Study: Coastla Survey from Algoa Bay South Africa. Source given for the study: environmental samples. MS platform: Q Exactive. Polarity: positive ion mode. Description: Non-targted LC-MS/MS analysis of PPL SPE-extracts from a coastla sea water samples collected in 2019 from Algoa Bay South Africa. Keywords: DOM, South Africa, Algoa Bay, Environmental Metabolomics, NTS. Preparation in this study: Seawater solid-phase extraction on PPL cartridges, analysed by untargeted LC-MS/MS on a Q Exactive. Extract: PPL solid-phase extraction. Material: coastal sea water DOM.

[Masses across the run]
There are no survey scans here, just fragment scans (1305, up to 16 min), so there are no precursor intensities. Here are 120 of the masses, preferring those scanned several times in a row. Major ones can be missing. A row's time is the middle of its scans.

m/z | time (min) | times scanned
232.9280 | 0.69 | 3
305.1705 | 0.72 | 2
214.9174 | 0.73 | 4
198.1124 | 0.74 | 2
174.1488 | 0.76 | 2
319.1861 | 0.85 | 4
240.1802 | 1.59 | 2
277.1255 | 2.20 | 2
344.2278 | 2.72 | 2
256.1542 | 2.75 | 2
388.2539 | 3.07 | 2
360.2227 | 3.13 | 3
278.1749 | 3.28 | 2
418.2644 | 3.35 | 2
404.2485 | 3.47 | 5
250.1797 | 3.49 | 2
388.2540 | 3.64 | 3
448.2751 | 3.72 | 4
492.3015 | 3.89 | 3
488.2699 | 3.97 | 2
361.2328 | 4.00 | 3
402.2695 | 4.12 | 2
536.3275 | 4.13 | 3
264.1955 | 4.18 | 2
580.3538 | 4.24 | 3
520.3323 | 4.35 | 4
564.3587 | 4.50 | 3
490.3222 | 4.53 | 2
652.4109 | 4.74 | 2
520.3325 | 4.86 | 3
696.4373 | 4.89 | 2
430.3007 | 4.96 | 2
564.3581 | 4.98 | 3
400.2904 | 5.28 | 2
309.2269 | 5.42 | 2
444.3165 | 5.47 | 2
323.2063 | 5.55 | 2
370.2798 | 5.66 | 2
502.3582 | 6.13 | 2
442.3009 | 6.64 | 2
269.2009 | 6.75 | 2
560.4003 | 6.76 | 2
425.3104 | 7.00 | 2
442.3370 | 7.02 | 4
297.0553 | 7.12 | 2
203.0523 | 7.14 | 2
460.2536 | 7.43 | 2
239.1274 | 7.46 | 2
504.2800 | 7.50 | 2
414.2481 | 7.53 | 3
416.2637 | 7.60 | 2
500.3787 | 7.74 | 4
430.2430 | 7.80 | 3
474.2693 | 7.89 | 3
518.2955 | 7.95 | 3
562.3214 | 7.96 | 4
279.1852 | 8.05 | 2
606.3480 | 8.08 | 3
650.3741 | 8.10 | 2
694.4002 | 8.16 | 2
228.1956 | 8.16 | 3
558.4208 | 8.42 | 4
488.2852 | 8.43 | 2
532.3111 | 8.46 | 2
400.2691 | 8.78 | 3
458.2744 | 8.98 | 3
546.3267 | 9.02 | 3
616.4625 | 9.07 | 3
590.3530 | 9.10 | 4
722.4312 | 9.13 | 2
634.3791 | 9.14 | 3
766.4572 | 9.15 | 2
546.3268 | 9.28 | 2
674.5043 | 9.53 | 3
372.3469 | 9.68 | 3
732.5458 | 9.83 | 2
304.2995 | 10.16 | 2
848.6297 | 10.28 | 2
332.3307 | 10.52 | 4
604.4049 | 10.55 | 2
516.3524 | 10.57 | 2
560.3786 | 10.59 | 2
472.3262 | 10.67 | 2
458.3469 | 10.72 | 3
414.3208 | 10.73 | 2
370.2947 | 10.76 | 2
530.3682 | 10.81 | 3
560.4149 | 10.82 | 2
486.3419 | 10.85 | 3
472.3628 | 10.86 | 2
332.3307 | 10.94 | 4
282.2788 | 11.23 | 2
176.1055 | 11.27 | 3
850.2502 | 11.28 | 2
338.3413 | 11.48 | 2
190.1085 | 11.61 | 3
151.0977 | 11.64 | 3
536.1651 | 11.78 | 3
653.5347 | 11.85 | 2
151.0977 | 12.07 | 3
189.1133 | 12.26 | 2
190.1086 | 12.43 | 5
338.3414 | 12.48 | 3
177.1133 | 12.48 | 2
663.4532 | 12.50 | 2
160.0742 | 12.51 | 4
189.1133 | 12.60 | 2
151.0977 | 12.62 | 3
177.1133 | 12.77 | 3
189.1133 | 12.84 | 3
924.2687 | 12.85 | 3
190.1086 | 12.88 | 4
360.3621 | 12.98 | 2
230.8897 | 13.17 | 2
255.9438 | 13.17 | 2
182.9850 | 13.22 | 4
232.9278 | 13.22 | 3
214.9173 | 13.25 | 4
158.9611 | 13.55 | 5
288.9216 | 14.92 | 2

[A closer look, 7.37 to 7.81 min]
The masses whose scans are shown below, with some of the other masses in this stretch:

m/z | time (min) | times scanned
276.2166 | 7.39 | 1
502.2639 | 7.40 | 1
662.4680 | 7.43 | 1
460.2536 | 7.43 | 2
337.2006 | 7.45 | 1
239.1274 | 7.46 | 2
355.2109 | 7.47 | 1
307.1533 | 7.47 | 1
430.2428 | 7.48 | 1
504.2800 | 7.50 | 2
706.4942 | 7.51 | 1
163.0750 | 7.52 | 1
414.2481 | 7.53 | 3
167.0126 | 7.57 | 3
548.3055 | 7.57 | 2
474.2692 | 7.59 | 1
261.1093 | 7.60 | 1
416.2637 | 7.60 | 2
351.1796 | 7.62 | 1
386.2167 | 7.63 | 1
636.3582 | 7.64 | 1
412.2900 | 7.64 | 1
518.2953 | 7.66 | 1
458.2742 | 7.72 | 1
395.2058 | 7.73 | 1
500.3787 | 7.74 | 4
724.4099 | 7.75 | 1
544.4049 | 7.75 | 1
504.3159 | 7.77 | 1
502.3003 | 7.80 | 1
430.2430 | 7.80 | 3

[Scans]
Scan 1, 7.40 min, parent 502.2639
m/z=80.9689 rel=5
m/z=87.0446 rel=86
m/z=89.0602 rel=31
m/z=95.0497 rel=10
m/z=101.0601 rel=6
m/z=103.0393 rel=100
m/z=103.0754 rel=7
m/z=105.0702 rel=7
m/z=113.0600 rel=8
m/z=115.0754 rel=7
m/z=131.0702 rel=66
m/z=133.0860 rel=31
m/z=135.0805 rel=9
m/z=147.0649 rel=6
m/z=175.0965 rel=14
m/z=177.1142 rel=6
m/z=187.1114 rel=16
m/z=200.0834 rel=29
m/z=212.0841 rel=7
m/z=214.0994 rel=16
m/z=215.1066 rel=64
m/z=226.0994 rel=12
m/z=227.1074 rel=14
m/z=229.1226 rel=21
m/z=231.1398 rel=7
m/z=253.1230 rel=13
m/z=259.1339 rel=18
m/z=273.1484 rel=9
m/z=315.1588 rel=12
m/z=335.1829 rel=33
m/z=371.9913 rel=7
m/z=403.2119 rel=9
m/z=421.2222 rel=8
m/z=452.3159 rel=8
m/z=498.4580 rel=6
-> Ion formula probably C24H40NO10+.
Peak assignments:
87.0446 C4H7O2+
89.0602 C4H9O2+
95.0497 C6H7O+
101.0601 C5H9O2+
103.0393 C4H7O3+
103.0754 C5H11O2+
105.0702 C8H9+
113.0600 C6H9O2+
115.0754 C6H11O2+
131.0702 C6H11O3+
135.0805 C9H11O+
147.0649 C6H11O4+
175.0965 C8H15O4+
187.1114 C13H15O+
200.0834 C13H12O2+•
214.0994 C14H14O2+•
215.1066 C14H15O2+
226.0994 C15H14O2+•
227.1074 C15H15O2+
229.1226 C15H17O2+
253.1230 C17H17O2+
259.1339 C16H19O3+
273.1484 C17H21O3+
403.2119 C23H31O6+
421.2222 C23H33O7+

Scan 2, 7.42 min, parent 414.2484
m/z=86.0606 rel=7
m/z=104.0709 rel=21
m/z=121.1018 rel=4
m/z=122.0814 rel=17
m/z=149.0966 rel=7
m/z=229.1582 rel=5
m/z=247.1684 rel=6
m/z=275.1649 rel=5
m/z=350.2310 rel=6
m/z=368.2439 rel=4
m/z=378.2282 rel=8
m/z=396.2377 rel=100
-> Ion formula probably C21H36NO7+.
Peak assignments:
86.0606 C4H8NO+
104.0709 C4H10NO2+
121.1018 C9H13+
122.0814 C4H12NO3+
149.0966 C10H13O+
368.2439 C20H34NO5+ (loss of CH2O2)
378.2282 C21H32NO5+ (loss of 2 H2O)
396.2377 C21H34NO6+ (loss of H2O)
Ranked candidates for C21H35NO7 [M+H]+:
OCC1NC(C(O)CCCCCCC(O)C(O)c2ccccc2)C(O)C(O)C1O: 14%
OCC1NC(CCCCCCC(O)C(O)Cc2ccc(O)cc2)C(O)C(O)C1O: 12%
not listed: 74%

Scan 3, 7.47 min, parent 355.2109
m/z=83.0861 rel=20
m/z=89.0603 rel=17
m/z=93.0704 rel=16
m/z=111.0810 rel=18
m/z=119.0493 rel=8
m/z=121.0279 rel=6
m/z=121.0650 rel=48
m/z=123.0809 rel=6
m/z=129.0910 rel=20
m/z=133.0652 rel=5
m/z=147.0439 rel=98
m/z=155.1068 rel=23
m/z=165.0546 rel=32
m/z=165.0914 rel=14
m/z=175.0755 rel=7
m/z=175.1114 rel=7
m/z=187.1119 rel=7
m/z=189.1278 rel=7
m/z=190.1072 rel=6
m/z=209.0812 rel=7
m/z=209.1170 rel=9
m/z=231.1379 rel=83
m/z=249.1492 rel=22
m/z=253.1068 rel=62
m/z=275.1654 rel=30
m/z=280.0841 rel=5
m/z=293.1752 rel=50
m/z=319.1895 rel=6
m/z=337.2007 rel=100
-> Ion C19H31O6+, likely [M+H]+ of C19H30O6; structure open. Likely class: Organooxygen compounds.
Peak assignments:
83.0861 C6H11+
89.0603 C4H9O2+
93.0704 C7H9+
111.0810 C7H11O+
119.0493 C8H7O+
121.0279 C7H5O2+
121.0650 C8H9O+
123.0809 C8H11O+
129.0910 C7H13O2+
133.0652 C9H9O+
147.0439 C9H7O2+
155.1068 C9H15O2+
165.0546 C9H9O3+ (loss of C10H22O3)
165.0914 C10H13O2+ (loss of C9H18O4)
175.0755 C11H11O2+
175.1114 C12H15O+ (loss of C7H16O5)
187.1119 C13H15O+
189.1278 C13H17O+ (loss of C6H14O5)
209.0812 C11H13O4+ (loss of C8H18O2)
209.1170 C12H17O3+ (loss of C7H14O3)
249.1492 C15H21O3+ (loss of C4H10O3)
253.1068 C13H17O5+ (loss of C6H14O)
275.1654 C17H23O3+
293.1752 C17H25O4+ (loss of C2H6O2)

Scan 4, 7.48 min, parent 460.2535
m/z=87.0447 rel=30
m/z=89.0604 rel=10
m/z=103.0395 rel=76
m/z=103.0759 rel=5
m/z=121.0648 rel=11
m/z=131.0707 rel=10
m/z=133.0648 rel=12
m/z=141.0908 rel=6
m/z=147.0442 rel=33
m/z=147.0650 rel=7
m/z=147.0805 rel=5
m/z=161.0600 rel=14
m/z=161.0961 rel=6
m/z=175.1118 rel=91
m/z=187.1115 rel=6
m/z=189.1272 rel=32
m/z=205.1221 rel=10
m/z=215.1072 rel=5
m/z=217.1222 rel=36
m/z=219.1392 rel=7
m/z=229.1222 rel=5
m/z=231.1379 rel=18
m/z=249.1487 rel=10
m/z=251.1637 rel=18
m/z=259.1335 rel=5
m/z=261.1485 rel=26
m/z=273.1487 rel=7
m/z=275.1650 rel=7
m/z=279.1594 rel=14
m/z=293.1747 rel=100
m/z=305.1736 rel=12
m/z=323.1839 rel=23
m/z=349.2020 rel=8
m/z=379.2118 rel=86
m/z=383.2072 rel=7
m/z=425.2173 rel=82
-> Ion C22H38NO9+, likely [M+NH4]+ of C22H34O9; structure open.
Peak assignments:
87.0447 C4H7O2+
89.0604 C4H9O2+
103.0395 C4H7O3+
103.0759 C5H11O2+
121.0648 C8H9O+
131.0707 C6H11O3+
133.0648 C9H9O+
141.0908 C8H13O2+
147.0442 C9H7O2+
147.0650 C6H11O4+
147.0805 C10H11O+
161.0600 C10H9O2+
161.0961 C11H13O+
175.1118 C12H15O+
187.1115 C13H15O+
189.1272 C13H17O+
205.1221 C13H17O2+
215.1072 C14H15O2+
217.1222 C14H17O2+
219.1392 C14H19O2+
229.1222 C15H17O2+
231.1379 C15H19O2+
249.1487 C15H21O3+
279.1594 C16H23O4+ (loss of C6H15NO5)
293.1747 C17H25O4+ (loss of C5H13NO5)
349.2020 C20H29O5+
379.2118 C21H31O6+
383.2072 C20H31O7+ (loss of C2H7NO2)
425.2173 C22H33O8+ (loss of H2O + NH3)

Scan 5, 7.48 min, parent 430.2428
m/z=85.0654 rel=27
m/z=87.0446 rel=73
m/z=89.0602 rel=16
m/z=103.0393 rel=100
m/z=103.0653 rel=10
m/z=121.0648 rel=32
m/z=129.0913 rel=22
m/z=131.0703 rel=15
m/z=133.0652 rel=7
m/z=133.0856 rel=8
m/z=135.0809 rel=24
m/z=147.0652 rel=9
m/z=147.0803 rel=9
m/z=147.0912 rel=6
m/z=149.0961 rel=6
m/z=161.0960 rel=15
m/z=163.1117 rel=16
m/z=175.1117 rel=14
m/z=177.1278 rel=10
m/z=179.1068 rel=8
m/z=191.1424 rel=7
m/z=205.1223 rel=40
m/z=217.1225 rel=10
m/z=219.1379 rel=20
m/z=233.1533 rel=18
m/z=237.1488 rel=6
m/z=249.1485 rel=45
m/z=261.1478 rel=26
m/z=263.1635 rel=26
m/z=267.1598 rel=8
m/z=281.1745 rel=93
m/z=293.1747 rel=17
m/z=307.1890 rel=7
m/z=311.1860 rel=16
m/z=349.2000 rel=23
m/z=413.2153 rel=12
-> Ion formula probably C21H36NO8+. Another ion of the same compound would help confirm this.
Peak assignments:
85.0654 C5H9O+
87.0446 C4H7O2+
89.0602 C4H9O2+
103.0393 C4H7O3+
121.0648 C8H9O+
129.0913 C7H13O2+
131.0703 C6H11O3+
133.0652 C9H9O+
135.0809 C9H11O+
147.0652 C6H11O4+
147.0803 C10H11O+
149.0961 C10H13O+
161.0960 C11H13O+
163.1117 C11H15O+
175.1117 C12H15O+
177.1278 C12H17O+
179.1068 C11H15O2+
205.1223 C13H17O2+
217.1225 C14H17O2+
219.1379 C14H19O2+
233.1533 C15H21O2+ (loss of C6H15NO6)
237.1488 C14H21O3+ (loss of C7H15NO5)
249.1485 C15H21O3+ (loss of C6H15NO5)
267.1598 C15H23O4+ (loss of C6H13NO4)
281.1745 C16H25O4+ (loss of C5H11NO4)
293.1747 C17H25O4+ (loss of C4H11NO4)
311.1860 C17H27O5+ (loss of C4H9NO3)

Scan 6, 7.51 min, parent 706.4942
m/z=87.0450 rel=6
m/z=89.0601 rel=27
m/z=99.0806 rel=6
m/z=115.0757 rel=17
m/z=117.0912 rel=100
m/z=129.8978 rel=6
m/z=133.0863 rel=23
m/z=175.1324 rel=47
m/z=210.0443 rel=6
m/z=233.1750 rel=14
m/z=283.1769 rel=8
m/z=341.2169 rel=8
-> Ion formula probably C33H72NO14+.
Peak assignments:
87.0450 C4H7O2+
89.0601 C4H9O2+
99.0806 C6H11O+
115.0757 C6H11O2+
117.0912 C6H13O2+
175.1324 C9H19O3+
233.1750 C12H25O4+
341.2169 C15H33O8+

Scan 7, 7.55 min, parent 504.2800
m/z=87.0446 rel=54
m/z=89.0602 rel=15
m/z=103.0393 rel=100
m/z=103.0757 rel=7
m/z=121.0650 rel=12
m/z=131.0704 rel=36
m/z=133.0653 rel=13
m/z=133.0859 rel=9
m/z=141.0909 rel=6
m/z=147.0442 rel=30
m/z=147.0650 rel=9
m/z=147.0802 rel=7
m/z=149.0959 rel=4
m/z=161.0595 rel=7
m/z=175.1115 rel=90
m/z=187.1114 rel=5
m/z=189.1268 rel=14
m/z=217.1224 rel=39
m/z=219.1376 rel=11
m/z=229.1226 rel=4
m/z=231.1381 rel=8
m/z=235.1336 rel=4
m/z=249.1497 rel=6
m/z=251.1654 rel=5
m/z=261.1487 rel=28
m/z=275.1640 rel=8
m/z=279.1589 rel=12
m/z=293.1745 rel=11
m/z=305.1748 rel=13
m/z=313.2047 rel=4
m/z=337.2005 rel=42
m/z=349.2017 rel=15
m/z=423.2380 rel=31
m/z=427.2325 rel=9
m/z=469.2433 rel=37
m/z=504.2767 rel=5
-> Ion C24H42NO10+, likely [M+NH4]+ of C24H38O10; structure open.
Peak assignments:
87.0446 C4H7O2+
89.0602 C4H9O2+
103.0393 C4H7O3+
103.0757 C5H11O2+
121.0650 C8H9O+
131.0704 C6H11O3+
133.0653 C9H9O+
141.0909 C8H13O2+
147.0442 C9H7O2+
147.0650 C6H11O4+
147.0802 C10H11O+
149.0959 C10H13O+
161.0595 C10H9O2+
175.1115 C12H15O+
187.1114 C13H15O+
217.1224 C14H17O2+
219.1376 C14H19O2+
229.1226 C15H17O2+
231.1381 C15H19O2+
235.1336 C14H19O3+
249.1497 C15H21O3+
251.1654 C15H23O3+
261.1487 C16H21O3+
275.1640 C17H23O3+
279.1589 C16H23O4+
423.2380 C23H35O7+
427.2325 C22H35O8+ (loss of C2H7NO2)
469.2433 C24H37O9+ (loss of H2O + NH3)
504.2767 C24H42NO10+ (precursor)

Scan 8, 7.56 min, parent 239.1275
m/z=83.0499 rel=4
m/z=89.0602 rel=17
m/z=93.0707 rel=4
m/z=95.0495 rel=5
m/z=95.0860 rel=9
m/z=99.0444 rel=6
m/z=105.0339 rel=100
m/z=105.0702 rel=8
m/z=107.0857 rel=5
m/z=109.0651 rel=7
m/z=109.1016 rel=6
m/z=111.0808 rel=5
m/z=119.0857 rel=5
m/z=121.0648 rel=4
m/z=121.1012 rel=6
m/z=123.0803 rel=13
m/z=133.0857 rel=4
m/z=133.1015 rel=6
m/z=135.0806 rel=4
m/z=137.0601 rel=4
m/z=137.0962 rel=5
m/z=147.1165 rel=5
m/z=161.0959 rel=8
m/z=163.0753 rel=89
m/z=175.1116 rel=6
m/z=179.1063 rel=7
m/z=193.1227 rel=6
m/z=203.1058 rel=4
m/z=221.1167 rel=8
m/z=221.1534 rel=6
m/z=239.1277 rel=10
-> Ion C13H19O4+, likely [M+H]+ of C13H18O4; structure open.
Peak assignments:
83.0499 C5H7O+ (loss of C8H12O3)
89.0602 C4H9O2+ (loss of C9H10O2)
93.0707 C7H9+ (loss of C6H10O4)
95.0495 C6H7O+ (loss of C7H12O3)
95.0860 C7H11+ (loss of C6H8O4)
99.0444 C5H7O2+ (loss of C8H12O2)
105.0339 C7H5O+ (loss of C6H14O3)
105.0702 C8H9+ (loss of C5H10O4)
107.0857 C8H11+ (loss of C5H8O4)
109.0651 C7H9O+ (loss of C6H10O3)
109.1016 C8H13+ (loss of C5H6O4)
111.0808 C7H11O+ (loss of C6H8O3)
119.0857 C9H11+ (loss of C4H8O4)
121.0648 C8H9O+ (loss of C5H10O3)
121.1012 C9H13+ (loss of C4H6O4)
123.0803 C8H11O+ (loss of C5H8O3)
135.0806 C9H11O+ (loss of C4H8O3)
137.0601 C8H9O2+ (loss of C5H10O2)
137.0962 C9H13O+ (loss of C4H6O3)
147.1165 C11H15+ (loss of C2H4O4)
161.0959 C11H13O+ (loss of C2H6O3)
163.0753 C10H11O2+ (loss of C3H8O2)
175.1116 C12H15O+ (loss of CH2O2 + H2O)
179.1063 C11H15O2+ (loss of C2H4O2)
193.1227 C12H17O2+ (loss of CH2O2)
239.1277 C13H19O4+ (precursor)

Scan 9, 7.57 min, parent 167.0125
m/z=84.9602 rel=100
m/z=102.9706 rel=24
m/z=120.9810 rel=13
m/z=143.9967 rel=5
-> Likely calcium adduct ion: CaC5H7N2O2+.

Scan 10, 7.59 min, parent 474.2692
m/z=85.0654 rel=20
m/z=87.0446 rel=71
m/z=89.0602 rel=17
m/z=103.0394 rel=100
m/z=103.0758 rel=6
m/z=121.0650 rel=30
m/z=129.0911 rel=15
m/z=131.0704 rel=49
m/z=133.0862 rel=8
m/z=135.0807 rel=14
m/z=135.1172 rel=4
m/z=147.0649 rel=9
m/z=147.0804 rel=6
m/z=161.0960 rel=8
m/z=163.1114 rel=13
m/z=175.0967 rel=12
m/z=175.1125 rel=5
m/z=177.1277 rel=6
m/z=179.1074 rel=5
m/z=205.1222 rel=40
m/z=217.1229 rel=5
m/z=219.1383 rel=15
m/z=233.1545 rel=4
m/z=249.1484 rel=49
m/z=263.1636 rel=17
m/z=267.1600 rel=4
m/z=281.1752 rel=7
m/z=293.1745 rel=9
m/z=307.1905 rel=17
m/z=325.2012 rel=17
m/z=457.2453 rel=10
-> Ion formula probably C23H40NO9+.
Peak assignments:
85.0654 C5H9O+
87.0446 C4H7O2+
89.0602 C4H9O2+
103.0394 C4H7O3+
103.0758 C5H11O2+
121.0650 C8H9O+
129.0911 C7H13O2+
131.0704 C6H11O3+
135.0807 C9H11O+
135.1172 C10H15+
147.0649 C6H11O4+
147.0804 C10H11O+
161.0960 C11H13O+
163.1114 C11H15O+
175.0967 C8H15O4+
175.1125 C12H15O+
177.1277 C12H17O+
179.1074 C11H15O2+
205.1222 C13H17O2+
217.1229 C14H17O2+
219.1383 C14H19O2+
233.1545 C15H21O2+
249.1484 C15H21O3+
267.1600 C15H23O4+
281.1752 C16H25O4+ (loss of C7H15NO5)
293.1745 C17H25O4+ (loss of C6H15NO5)
307.1905 C18H27O4+ (loss of C5H13NO5)
325.2012 C18H29O5+ (loss of C5H11NO4)
457.2453 C23H37O9+ (loss of NH3)

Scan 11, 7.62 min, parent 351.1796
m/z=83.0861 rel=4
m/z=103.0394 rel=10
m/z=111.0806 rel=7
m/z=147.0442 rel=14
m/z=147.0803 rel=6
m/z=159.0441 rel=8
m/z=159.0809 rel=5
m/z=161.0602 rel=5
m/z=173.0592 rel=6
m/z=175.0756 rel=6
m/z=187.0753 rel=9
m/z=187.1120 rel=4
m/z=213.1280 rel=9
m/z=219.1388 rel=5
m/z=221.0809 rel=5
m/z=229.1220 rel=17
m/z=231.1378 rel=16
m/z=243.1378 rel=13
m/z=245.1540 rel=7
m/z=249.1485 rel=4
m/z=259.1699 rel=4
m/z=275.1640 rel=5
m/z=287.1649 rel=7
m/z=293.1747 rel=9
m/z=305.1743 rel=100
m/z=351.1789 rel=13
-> Ion formula C19H27O6+; adduct and structure open.

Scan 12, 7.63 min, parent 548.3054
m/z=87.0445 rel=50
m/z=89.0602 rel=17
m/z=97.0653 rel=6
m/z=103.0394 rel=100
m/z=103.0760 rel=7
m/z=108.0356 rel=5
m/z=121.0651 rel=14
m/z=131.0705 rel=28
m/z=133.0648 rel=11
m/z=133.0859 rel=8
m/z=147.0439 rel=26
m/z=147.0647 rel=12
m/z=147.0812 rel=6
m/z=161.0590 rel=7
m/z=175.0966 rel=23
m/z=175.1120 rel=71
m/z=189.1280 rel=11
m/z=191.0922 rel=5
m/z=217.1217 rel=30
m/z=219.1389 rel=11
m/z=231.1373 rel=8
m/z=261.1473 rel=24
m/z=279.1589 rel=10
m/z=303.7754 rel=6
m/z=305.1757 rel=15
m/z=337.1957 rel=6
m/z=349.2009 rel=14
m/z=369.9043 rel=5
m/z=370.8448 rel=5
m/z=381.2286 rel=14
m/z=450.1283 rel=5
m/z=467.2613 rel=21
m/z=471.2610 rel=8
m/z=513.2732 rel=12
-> Ion C26H46NO11+, likely [M+NH4]+ of C26H42O11; structure open.
Peak assignments:
87.0445 C4H7O2+
89.0602 C4H9O2+
97.0653 C6H9O+
103.0394 C4H7O3+
103.0760 C5H11O2+
121.0651 C8H9O+
131.0705 C6H11O3+
133.0648 C9H9O+
147.0439 C9H7O2+
147.0647 C6H11O4+
147.0812 C10H11O+
175.0966 C8H15O4+
175.1120 C12H15O+
189.1280 C13H17O+
191.0922 C8H15O5+
219.1389 C14H19O2+
279.1589 C16H23O4+
381.2286 C21H33O6+ (loss of C5H13NO5)
471.2610 C24H39O9+ (loss of C2H7NO2)

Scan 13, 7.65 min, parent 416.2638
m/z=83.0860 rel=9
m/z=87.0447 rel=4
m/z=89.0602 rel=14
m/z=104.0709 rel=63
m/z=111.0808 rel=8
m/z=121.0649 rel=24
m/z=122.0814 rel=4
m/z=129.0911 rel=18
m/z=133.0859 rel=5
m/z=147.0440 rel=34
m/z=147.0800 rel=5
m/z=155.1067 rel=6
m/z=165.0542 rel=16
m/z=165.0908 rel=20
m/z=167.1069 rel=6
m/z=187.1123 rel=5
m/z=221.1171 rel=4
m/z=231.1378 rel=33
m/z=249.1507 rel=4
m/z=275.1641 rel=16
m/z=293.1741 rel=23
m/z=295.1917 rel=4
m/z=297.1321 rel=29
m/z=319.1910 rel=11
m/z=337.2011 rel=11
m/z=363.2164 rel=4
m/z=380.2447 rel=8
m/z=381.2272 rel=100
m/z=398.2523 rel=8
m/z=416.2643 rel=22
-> Ion formula C21H38NO7+; adduct and structure open. Likely class: Organooxygen compounds.
Peak assignments:
83.0860 C6H11+
87.0447 C4H7O2+
89.0602 C4H9O2+
111.0808 C7H11O+
121.0649 C8H9O+
129.0911 C7H13O2+
147.0440 C9H7O2+
147.0800 C10H11O+
155.1067 C9H15O2+
165.0542 C9H9O3+
165.0908 C10H13O2+
167.1069 C10H15O2+
187.1123 C13H15O+
221.1171 C13H17O3+
295.1917 C17H27O4+ (loss of C4H11NO3)
319.1910 C19H27O4+
337.2011 C19H29O5+
363.2164 C21H31O5+ (loss of 2 H2O + NH3)
380.2447 C21H34NO5+ (loss of 2 H2O)
381.2272 C21H33O6+ (loss of H2O + NH3)
416.2643 C21H38NO7+ (precursor)

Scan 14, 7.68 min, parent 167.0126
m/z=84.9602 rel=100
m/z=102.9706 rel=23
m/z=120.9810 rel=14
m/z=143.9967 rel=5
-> Reads as inorganic or metal-containing ion.

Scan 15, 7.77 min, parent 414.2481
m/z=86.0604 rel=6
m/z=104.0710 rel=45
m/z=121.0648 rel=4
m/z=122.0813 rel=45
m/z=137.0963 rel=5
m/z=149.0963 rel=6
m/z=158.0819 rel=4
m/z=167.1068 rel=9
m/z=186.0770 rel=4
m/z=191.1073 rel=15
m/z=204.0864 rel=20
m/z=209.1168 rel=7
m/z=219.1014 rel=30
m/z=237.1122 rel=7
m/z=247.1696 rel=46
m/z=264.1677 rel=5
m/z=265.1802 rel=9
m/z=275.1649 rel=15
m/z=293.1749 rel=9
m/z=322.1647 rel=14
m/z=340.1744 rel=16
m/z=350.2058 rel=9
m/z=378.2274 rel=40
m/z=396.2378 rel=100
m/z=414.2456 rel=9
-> Ion C21H36NO7+, likely [M+H]+ of C21H35NO7; structure open.
Peak assignments:
86.0604 C4H8NO+
104.0710 C4H10NO2+
121.0648 C8H9O+
122.0813 C4H12NO3+
137.0963 C9H13O+
149.0963 C10H13O+
158.0819 C7H12NO3+
167.1068 C10H15O2+
186.0770 C8H12NO4+
191.1073 C12H15O2+
204.0864 C8H14NO5+
209.1168 C12H17O3+
219.1014 C13H15O3+
237.1122 C13H17O4+ (loss of C8H19NO3)
247.1696 C16H23O2+ (loss of C5H13NO5)
265.1802 C16H25O3+ (loss of C5H11NO4)
293.1749 C17H25O4+ (loss of C4H11NO3)
378.2274 C21H32NO5+ (loss of 2 H2O)
396.2378 C21H34NO6+ (loss of H2O)
414.2456 C21H36NO7+ (precursor)

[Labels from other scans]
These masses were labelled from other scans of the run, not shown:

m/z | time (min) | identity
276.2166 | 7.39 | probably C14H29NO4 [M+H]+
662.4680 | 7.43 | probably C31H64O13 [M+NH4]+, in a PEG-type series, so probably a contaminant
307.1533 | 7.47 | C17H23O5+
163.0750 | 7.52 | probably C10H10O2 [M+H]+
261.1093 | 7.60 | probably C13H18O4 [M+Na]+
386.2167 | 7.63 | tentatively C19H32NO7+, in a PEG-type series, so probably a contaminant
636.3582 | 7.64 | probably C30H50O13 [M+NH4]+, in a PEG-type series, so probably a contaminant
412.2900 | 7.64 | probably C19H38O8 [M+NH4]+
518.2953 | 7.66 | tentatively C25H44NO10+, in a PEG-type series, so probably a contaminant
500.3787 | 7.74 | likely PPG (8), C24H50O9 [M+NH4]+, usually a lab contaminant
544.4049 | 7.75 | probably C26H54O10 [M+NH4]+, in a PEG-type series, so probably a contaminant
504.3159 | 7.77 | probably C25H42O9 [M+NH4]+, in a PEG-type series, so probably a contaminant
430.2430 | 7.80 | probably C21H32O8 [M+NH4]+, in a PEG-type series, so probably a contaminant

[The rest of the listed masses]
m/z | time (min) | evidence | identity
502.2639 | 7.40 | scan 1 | tentatively C24H40NO10+
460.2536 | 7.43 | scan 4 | probably C22H34O9 [M+NH4]+, in a PEG-type series, so probably a contaminant
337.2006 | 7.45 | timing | probably [M+H-H2O]+ of the molecule that gives 355.2109 (C19H30O6)
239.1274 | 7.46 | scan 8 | probably C13H18O4 [M+H]+
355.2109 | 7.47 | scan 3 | probably C19H30O6 [M+H]+
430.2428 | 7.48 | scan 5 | tentatively C21H36NO8+, in a PEG-type series, so probably a contaminant
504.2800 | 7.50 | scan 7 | probably C24H38O10 [M+NH4]+, in a PEG-type series, so probably a contaminant
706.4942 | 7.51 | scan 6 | tentatively C33H72NO14+, in a PEG-type series, so probably a contaminant
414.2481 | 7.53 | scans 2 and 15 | probably C21H35NO7 [M+H]+
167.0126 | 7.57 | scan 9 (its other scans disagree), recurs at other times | probably a calcium adduct ion (perhaps background, or a peak's tail)
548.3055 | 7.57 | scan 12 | probably C26H42O11 [M+NH4]+, in a PEG-type series, so probably a contaminant
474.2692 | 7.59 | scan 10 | tentatively C23H40NO9+, in a PEG-type series, so probably a contaminant
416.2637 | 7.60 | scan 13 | C21H38NO7+, in a PEG-type series, so probably a contaminant
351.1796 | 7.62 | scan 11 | probably C19H27O6+
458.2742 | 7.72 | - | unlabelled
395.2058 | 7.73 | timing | probably [M+H-H2O]+ of the molecule that gives 430.2430 (C21H32O8), in a PEG-type series, so probably a contaminant
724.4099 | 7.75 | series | likely a PEG-type polymer or detergent, one of a series with steps of C2H4O
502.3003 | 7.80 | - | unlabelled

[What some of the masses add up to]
- At 7.47 min, 2 masses probably come from one molecule, C19H30O6: 355.2109 [M+H]+ and 337.2006 [M+H-H2O]+.
- At 7.80 min, 2 masses probably come from one molecule, C21H32O8, in a PEG-type series, so probably a contaminant: 430.2430 [M+NH4]+ and 395.2058 [M+H-H2O]+.